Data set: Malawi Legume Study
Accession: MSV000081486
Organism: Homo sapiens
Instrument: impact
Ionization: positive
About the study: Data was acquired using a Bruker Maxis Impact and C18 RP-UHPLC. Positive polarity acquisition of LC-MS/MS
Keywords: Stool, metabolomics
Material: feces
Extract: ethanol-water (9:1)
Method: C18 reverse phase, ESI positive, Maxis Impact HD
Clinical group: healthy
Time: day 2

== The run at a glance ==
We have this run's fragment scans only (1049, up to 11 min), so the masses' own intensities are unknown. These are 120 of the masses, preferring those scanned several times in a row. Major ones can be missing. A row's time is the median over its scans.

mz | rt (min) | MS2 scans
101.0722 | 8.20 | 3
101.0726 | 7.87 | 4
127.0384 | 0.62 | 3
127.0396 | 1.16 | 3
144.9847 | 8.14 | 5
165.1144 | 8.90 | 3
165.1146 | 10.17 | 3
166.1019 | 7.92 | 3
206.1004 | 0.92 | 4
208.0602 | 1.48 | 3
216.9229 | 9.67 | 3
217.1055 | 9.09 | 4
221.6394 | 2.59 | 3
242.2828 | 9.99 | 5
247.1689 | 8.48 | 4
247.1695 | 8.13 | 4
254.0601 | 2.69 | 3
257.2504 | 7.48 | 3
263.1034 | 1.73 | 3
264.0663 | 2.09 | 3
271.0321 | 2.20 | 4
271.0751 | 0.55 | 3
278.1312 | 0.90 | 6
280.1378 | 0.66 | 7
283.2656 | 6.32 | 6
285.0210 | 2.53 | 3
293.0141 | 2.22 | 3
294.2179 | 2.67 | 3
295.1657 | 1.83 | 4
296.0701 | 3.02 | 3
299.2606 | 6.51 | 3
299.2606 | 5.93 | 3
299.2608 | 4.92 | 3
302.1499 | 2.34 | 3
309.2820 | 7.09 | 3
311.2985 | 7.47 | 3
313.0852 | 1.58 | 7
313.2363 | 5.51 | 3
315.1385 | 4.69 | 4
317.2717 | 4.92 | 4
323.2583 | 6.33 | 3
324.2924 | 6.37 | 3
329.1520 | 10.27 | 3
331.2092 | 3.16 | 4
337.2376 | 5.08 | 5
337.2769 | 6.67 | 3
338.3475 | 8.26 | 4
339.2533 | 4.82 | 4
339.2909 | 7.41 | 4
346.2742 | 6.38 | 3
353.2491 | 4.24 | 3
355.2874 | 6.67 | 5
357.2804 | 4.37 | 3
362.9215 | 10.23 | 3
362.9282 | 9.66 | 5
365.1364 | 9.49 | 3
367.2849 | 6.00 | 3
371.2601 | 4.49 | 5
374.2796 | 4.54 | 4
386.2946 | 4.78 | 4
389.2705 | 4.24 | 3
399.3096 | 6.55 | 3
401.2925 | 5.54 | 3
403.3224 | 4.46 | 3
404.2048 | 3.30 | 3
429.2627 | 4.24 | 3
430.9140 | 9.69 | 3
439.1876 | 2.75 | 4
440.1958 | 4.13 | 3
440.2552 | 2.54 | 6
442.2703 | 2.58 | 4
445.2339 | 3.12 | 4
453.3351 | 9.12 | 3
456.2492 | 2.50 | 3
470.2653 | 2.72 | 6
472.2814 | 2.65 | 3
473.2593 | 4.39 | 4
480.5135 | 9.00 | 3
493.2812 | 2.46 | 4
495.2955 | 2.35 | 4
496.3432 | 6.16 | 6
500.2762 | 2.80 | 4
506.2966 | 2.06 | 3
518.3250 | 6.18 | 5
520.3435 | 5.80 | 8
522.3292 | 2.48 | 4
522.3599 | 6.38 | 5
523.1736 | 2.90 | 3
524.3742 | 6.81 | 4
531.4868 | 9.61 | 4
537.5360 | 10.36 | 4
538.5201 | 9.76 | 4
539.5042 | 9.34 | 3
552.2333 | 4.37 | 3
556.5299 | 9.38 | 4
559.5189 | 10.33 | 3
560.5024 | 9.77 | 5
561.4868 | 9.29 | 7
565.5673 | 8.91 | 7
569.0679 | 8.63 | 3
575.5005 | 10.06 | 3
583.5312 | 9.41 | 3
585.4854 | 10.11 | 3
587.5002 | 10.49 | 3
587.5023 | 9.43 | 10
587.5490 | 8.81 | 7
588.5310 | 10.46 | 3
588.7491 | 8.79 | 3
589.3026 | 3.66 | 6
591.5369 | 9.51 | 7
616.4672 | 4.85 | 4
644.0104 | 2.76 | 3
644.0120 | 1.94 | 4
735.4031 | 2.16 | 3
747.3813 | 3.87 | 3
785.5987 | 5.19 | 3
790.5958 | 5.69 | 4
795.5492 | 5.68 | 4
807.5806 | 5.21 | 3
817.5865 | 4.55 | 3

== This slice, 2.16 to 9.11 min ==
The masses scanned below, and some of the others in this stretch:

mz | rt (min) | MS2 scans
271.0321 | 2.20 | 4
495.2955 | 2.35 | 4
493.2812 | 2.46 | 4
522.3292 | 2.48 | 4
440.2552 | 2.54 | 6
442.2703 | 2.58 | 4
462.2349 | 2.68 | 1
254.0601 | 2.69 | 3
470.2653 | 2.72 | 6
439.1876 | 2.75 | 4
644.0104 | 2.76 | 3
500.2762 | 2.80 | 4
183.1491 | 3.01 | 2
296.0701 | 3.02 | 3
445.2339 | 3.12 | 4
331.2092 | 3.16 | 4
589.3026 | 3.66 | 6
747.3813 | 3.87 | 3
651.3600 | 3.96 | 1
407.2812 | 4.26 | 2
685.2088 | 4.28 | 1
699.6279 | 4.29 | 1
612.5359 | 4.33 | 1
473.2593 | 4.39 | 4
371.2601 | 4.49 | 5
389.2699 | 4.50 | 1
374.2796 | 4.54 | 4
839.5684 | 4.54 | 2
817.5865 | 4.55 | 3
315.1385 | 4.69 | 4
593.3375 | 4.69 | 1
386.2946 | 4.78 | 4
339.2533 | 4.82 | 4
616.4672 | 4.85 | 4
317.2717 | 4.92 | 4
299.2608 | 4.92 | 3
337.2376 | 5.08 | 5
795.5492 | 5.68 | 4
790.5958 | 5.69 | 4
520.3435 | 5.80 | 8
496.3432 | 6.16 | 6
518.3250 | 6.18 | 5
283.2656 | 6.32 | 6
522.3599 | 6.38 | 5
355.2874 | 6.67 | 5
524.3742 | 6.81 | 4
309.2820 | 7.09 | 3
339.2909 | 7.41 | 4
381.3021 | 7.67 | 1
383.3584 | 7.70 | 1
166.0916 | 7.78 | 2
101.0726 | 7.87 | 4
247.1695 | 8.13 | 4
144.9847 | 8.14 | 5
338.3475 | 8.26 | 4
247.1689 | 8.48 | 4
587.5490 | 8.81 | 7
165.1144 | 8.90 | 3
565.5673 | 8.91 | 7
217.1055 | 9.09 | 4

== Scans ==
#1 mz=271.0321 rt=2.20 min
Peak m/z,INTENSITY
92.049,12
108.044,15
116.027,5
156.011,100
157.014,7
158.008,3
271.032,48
sulfamethizole, C9H10N4O2S2, [M+H]+, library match (level 2). SMILES Cc1nnc(NS(=O)(=O)c2ccc(N)cc2)s1.
Peak formulas, by exact mass: 92.049: C6H6N+; 108.044: C6H6NO+; 116.027: C3H6N3S+; 156.011: C6H6NO2S+; 158.008: C6H8NS2+; 271.032: C9H11N4O2S2+ (precursor)

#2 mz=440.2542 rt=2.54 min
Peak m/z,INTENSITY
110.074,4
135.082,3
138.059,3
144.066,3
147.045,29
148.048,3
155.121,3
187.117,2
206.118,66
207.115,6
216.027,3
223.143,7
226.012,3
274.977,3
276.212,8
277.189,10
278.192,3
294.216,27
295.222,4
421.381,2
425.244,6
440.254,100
Likely formula C25H33N3O4 ([M+H]+, ion C25H34N3O4+). Confidence 0.95.
Peak formulas, by exact mass: 144.066: C6H10NO3+; 147.045: C9H7O2+; 206.118: C12H16NO2+; 223.143: C12H19N2O2+; 277.189: C16H25N2O2+; 294.216: C16H28N3O2+; 440.254: C25H34N3O4+ (precursor)
Candidates for C25H33N3O4 [M+H]+, with the chance of each: NCCCCN(CCCNC(=O)CCc1ccc(O)cc1)C(=O)C=Cc1ccc(O)cc1 (in silico) (13%); O=C(C=Cc1ccc(O)cc1)NCCCCNCCCNC(=O)CCc1ccc(O)cc1 (in silico) (9%); none of these (78%)

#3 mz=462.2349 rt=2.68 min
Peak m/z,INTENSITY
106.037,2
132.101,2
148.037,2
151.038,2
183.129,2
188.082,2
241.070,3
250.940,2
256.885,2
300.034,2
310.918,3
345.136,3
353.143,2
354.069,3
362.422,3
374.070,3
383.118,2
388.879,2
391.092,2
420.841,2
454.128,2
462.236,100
Best ion formula, uncertain: C25H33N3NaO4+. This ion alone may not settle the call.

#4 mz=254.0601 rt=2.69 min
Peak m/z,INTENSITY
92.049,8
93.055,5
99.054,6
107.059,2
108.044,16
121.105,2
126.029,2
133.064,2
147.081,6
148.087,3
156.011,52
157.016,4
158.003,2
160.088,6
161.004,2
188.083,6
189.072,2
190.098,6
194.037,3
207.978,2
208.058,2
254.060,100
Likely formula C10H11N3O3S ([M+H]+, ion C10H12N3O3S+). Confidence 0.95.
Peak formulas, by exact mass: 92.049: C6H6N+; 107.059: C6H7N2+; 108.044: C6H6NO+; 126.029: C4H4N3O2+; 133.064: C9H9O+; 156.011: C6H6NO2S+ (loss of C4H6N2O); 158.003: C4H4N3O2S+ (loss of C6H8O); 160.088: C9H10N3+ (loss of CH2O3S); 188.083: C10H10N3O+ (loss of H2O2S); 190.098: C10H12N3O+ (loss of O2S); 194.037: C8H8N3OS+ (loss of C2H4O2); 254.060: C10H12N3O3S+ (precursor)

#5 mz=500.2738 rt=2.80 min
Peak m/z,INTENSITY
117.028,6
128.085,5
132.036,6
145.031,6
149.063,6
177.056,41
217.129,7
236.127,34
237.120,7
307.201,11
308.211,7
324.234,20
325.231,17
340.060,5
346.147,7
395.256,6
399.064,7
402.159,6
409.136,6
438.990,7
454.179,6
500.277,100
Likely formula C27H37N3O6 ([M+H]+, ion C27H38N3O6+). A better scan would help confirm this. Confidence 0.93.
Peak formulas, by exact mass: 117.028: C3H5N2O3+; 177.056: C10H9O3+; 236.127: C13H18NO3+; 307.201: C17H27N2O3+; 308.211: C20H26N3+; 324.234: C22H30NO+; 500.277: C27H38N3O6+ (precursor)
Candidates for C27H37N3O6 [M+H]+, with the chance of each: COc1cc(C=CC(=O)NCCCCNCCCNC(=O)CCc2ccc(O)c(OC)c2)ccc1O (in silico) (8%); COc1cc(C=CC(=O)N(CCCCN)CCCNC(=O)CCc2ccc(O)c(OC)c2)ccc1O (in silico) (4%); none of these (88%)

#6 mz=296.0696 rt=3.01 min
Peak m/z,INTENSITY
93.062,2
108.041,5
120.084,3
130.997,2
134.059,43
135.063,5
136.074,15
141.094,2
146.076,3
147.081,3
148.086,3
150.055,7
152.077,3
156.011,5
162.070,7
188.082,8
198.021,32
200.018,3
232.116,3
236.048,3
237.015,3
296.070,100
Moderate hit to Acetyl-sulfamethoxazole, CC(=O)Nc1ccc(S(=O)(=O)Nc2cc(C)on2)cc1; C12H13N3O4S as [M+H]+. The formula is firmer than the structure.
Peak formulas, by exact mass: 134.059: C8H8NO+; 136.074: C8H10NO+; 147.081: C10H11O+; 148.086: C8H10N3+; 150.055: C8H8NO2+; 156.011: C6H6NO2S+; 188.082: C10H10N3O+; 198.021: C8H8NO3S+ (loss of C4H6N2O); 200.018: C11H6NOS+; 236.048: C10H10N3O2S+ (loss of C2H4O2); 296.070: C12H14N3O4S+ (precursor)

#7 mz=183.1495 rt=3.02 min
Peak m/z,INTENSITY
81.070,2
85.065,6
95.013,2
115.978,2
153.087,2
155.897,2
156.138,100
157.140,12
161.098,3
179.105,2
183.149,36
Likely formula C10H18N2O ([M+H]+, ion C10H19N2O+). Confidence 0.96.
Peak formulas, by exact mass: 85.065: C5H9O+ (loss of C5H10N2); 156.138: C9H18NO+ (loss of HCN); 183.149: C10H19N2O+ (precursor)

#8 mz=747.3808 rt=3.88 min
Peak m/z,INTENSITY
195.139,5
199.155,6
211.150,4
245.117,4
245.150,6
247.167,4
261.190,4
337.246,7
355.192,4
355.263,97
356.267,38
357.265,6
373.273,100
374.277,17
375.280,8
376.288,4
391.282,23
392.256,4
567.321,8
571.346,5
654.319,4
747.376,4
Likely formula C36H58O16 ([M+H]+, ion C36H59O16+). Confidence 0.95.
Peak formulas, by exact mass: 195.139: C12H19O2+; 355.263: C24H35O2+; 357.265: C20H37O5+; 373.273: C24H37O3+; 391.282: C24H39O4+; 567.321: C30H47O10+; 571.346: C30H51O10+; 747.376: C36H59O16+ (precursor)
Candidates for C36H58O16 [M+H]+, with the chance of each: CC(CCC(=O)O)C1CCC2C3C(O)CC4CC(OC5OC(C(=O)O)C(OC6OC(CO)C(O)C(O)C6O)C(O)C5O)CCC4(C)C3CC(O)C12C (in silico) (9%); CC(CCC(=O)O)C1CCC2C3C(O)CC4CC(OC5OC(C(=O)O)C(O)C(OC6OC(CO)C(O)C(O)C6O)C5O)CCC4(C)C3CC(O)C12C (in silico) (7%); none of these (84%)

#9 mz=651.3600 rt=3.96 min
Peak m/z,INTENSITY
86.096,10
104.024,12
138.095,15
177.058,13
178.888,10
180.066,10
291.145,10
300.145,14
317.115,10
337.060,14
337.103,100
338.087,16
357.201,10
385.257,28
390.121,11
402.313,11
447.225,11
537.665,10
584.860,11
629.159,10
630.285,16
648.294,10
Best ion formula, uncertain: C32H53NNaO11+. What was isolated is the M+1 isotope of that ion. Confidence 0.64.

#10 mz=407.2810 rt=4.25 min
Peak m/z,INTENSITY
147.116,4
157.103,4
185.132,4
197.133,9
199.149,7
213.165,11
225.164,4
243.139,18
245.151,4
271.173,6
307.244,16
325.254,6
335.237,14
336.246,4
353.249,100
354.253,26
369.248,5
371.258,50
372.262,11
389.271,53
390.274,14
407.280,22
Level 3: C24H38O5 | [M+H]+ | 3-alpha-7-beta-12-keto or isomer | CC(CCC(=O)O)C1CCC2C3C(O)CC4CC(O)CCC4(C)C3CC(=O)C12C The isomer 7-Ketodeoxycholic acid (CC(CCC(=O)O)C1CCC2C3C(=O)CC4CC(O)CCC4(C)C3CC(O)C12C) fits about as well.
Peak formulas, by exact mass: 147.116: C11H15+; 185.132: C14H17+; 197.133: C15H17+; 199.149: C15H19+; 213.165: C16H21+; 307.244: C23H31+; 325.254: C23H33O+; 335.237: C24H31O+; 353.249: C24H33O2+ (loss of 3 H2O); 371.258: C24H35O3+ (loss of 2 H2O); 389.271: C24H37O4+ (loss of H2O); 407.280: C24H39O5+ (precursor)

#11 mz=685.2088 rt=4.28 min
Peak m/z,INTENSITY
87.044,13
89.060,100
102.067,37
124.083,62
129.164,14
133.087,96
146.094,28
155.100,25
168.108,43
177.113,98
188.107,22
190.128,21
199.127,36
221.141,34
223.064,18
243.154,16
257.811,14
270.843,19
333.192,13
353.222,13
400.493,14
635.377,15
Low-mass fragments fit 129.164 C9H21+, 89.060 C4H9O2+, 87.044 C4H7O2+. Possible markers: 89.060 (polyethylene glycol unit). No confident formula. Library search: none.

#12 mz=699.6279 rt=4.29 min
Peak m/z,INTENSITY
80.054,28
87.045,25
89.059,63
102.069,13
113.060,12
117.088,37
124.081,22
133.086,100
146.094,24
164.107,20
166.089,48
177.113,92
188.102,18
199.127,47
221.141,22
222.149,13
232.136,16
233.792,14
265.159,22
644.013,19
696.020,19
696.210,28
Low-mass fragments fit 89.059 C4H9O2+, 87.045 C4H7O2+. Possible markers: 89.059 (polyethylene glycol unit). No confident formula. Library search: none.

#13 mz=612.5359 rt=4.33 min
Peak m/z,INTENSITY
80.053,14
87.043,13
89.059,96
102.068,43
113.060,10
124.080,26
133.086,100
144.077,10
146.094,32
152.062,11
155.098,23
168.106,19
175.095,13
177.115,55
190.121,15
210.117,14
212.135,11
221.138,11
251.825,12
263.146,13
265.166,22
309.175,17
Low-mass fragments fit 89.059 C4H9O2+, 87.043 C4H7O2+. Possible markers: 89.059 (polyethylene glycol unit). No confident formula. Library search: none.

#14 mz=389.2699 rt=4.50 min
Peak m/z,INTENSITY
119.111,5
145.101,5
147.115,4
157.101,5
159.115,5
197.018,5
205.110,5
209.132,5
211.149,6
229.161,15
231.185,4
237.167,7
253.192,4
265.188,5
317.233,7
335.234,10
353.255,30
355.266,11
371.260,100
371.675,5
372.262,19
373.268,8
Likely formula C24H36O4 ([M+H]+, ion C24H37O4+). Confidence 0.90.
Peak formulas, by exact mass: 145.101: C11H13+; 157.101: C12H13+; 159.115: C12H15+; 209.132: C16H17+; 211.149: C16H19+; 229.161: C16H21O+; 335.234: C24H31O+ (loss of 3 H2O); 371.260: C24H35O3+ (loss of H2O)
Candidates for C24H36O4 [M+H]+, with the chance of each: 3,12-Diketocholanic acid, CC(CCC(=O)O)C1CCC2C3CCC4CC(=O)CCC4(C)C3CC(=O)C12C (24%); 3beta-Hydroxy-11-oxo-5beta-chol-8-en-24-oic Acid, CC(CCC(=O)O)C1CCC2C3=C(C(=O)CC21C)C1(C)CCC(O)CC1CC3 (9%); 3alpha-Hydroxy-15-oxo-5beta-chol-8-en-24-oic Acid, CC(CCC(=O)O)C1CC(=O)C2C3=C(CCC21C)C1(C)CCC(O)CC1CC3 (6%); 3beta-Hydroxy-7-oxochol-5-en-24-oic Acid, CC(CCC(=O)O)C1CCC2C3C(=O)C=C4CC(O)CCC4(C)C3CCC12C (6%); none of these (55%)

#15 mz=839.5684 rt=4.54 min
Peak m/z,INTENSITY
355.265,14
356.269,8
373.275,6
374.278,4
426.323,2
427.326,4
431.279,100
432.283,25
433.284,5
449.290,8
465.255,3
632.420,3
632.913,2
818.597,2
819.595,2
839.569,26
The ion is C48H80NaO10+. Confidence 1.00.
Peak formulas, by exact mass: 355.265: C24H35O2+; 839.569: C48H80NaO10+ (precursor)

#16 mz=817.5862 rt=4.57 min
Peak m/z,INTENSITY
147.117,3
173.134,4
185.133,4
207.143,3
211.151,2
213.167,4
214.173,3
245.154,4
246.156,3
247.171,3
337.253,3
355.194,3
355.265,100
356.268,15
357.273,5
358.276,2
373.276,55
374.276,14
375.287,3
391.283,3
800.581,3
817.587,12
The ion is C48H81O10+. Confidence 1.00.
Peak formulas, by exact mass: 173.134: C13H17+; 355.265: C24H35O2+; 373.276: C24H37O3+; 817.587: C48H81O10+ (precursor)

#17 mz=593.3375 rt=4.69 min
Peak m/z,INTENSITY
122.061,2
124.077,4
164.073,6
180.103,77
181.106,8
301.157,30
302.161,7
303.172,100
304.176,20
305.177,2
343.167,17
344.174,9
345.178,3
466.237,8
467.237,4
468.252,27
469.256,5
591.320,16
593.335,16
Likely formula C33H44N4O6 ([M+H]+, ion C33H45N4O6+). Confidence 0.99.
Peak formulas, by exact mass: 180.103: C10H14NO2+; 344.174: C22H22N3O+; 593.335: C33H45N4O6+ (precursor)
Candidates for C33H44N4O6 [M+H]+, with the chance of each: Urobilinogen, CCC1=C(C)C(Cc2[nH]c(Cc3[nH]c(CC4NC(=O)C(C)=C4CC)c(C)c3CCC(=O)O)c(CCC(=O)O)c2C)NC1=O (47%); CCC1=C(C)C(Cc2[nH]c(Cc3[nH]c(CC4NC(=O)C(CC)=C4C)c(C)c3CCC(=O)O)c(CCC(=O)O)c2C)NC1=O (14%); none of these (39%)

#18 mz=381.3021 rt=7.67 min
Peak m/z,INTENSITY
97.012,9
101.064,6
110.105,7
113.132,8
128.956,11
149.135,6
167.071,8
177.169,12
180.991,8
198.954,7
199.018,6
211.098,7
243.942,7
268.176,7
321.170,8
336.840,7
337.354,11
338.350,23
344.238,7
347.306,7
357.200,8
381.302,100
Best ion formula, uncertain: C23H41O4+. A better scan would help confirm this.

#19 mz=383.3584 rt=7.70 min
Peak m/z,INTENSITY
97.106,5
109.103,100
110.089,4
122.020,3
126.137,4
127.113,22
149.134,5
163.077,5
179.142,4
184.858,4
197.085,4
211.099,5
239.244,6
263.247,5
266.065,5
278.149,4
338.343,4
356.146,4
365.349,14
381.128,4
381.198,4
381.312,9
The ion is C24H47O3+. A better scan would help confirm this. Confidence 0.94.
Peak formulas, by exact mass: 109.103: C8H13+; 127.113: C8H15O+

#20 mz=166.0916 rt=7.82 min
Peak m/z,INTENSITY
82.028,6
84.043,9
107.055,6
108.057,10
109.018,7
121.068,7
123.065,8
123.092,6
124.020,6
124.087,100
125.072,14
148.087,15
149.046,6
No confident formula. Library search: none.

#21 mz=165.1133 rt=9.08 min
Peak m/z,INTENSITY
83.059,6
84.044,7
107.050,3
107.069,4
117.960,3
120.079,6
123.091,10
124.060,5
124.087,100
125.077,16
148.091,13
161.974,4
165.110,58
Ranked ion formulas (unconfirmed): C8H13N4+ 0.86. The first would be C8H12N4 as [M+H]+. Under C8H13N4+: assigned product ions: 124.087 C6H10N3+, 123.091 C7H11N2+, 83.059 C4H7N2+. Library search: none.

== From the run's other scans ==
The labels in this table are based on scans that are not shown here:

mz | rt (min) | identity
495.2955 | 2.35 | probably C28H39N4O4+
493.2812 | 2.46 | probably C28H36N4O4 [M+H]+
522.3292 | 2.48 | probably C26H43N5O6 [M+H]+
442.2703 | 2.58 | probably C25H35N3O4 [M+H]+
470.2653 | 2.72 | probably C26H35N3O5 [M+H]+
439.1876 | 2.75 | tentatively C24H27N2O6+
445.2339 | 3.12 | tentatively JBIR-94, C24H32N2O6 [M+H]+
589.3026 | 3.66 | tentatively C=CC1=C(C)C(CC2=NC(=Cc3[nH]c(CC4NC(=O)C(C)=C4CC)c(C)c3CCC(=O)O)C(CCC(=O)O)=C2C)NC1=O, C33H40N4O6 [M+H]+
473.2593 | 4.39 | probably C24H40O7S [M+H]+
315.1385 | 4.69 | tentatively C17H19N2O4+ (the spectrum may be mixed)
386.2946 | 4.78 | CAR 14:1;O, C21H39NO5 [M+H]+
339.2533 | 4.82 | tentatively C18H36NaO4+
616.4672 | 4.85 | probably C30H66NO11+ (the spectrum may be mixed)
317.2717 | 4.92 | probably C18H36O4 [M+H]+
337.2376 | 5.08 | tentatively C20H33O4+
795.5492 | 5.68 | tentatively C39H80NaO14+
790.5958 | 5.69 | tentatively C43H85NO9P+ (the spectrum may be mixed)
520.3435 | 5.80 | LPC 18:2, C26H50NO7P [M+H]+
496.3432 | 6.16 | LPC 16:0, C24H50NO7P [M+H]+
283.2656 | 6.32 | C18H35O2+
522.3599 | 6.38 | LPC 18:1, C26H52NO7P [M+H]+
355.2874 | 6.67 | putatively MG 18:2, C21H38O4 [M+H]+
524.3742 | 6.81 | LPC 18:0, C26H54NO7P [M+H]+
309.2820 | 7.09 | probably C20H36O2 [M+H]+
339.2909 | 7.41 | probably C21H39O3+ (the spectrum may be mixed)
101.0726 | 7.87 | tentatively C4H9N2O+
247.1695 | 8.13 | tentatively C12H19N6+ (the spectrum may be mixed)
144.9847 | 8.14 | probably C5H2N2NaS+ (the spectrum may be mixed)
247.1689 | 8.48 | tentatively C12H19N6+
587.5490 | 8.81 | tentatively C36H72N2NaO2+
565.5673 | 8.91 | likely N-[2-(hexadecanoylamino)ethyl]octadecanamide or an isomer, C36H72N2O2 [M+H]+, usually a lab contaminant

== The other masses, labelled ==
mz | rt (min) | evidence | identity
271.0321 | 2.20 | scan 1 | putatively sulfamethizole, C9H10N4O2S2 [M+H]+, often an added standard
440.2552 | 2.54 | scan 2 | probably C25H33N3O4 [M+H]+
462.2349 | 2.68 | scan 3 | tentatively C25H33N3NaO4+
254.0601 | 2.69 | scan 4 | probably C10H11N3O3S [M+H]+
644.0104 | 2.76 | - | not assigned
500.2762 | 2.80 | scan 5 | probably C27H37N3O6 [M+H]+
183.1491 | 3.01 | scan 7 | probably C10H18N2O [M+H]+
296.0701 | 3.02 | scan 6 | tentatively Acetyl-sulfamethoxazole or an isomer, C12H13N3O4S [M+H]+
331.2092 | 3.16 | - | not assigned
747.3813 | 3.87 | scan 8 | probably C36H58O16 [M+H]+
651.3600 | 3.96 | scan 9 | perhaps an isotope peak of C32H53NNaO11+
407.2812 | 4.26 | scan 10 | tentatively 3-alpha-7-beta-12-keto or an isomer, C24H38O5 [M+H]+
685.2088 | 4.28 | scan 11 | not assigned
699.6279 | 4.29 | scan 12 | not assigned
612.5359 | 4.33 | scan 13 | not assigned
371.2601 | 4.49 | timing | probably [M+H-H2O]+ of the molecule that gives 389.2699 (C24H36O4)
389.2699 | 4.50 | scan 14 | probably C24H36O4 [M+H]+
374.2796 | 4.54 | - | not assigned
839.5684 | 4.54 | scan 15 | C48H80NaO10+
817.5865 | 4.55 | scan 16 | C48H81O10+
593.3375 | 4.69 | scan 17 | probably C33H44N4O6 [M+H]+
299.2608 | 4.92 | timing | probably [M+H-H2O]+ of the molecule that gives 317.2717 (C18H36O4)
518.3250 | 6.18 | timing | probably [M+Na]+ of the molecule that gives 496.3432 (LPC 16:0)
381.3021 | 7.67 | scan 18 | tentatively C23H41O4+
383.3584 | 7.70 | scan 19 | probably C24H47O3+
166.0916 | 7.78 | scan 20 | not assigned
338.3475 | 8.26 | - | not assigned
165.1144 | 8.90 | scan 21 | not assigned
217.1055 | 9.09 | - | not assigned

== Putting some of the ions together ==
- At 4.50 min, 2 masses probably come from one molecule, C24H36O4: 389.2699 [M+H]+ and 371.2601 [M+H-H2O]+.
- At 4.92 min, 2 masses probably come from one molecule, C18H36O4: 317.2717 [M+H]+ and 299.2608 [M+H-H2O]+.
- At 6.16 min, 2 masses probably come from one molecule, LPC 16:0 (C24H50NO7P): 496.3432 [M+H]+ and 518.3250 [M+Na]+.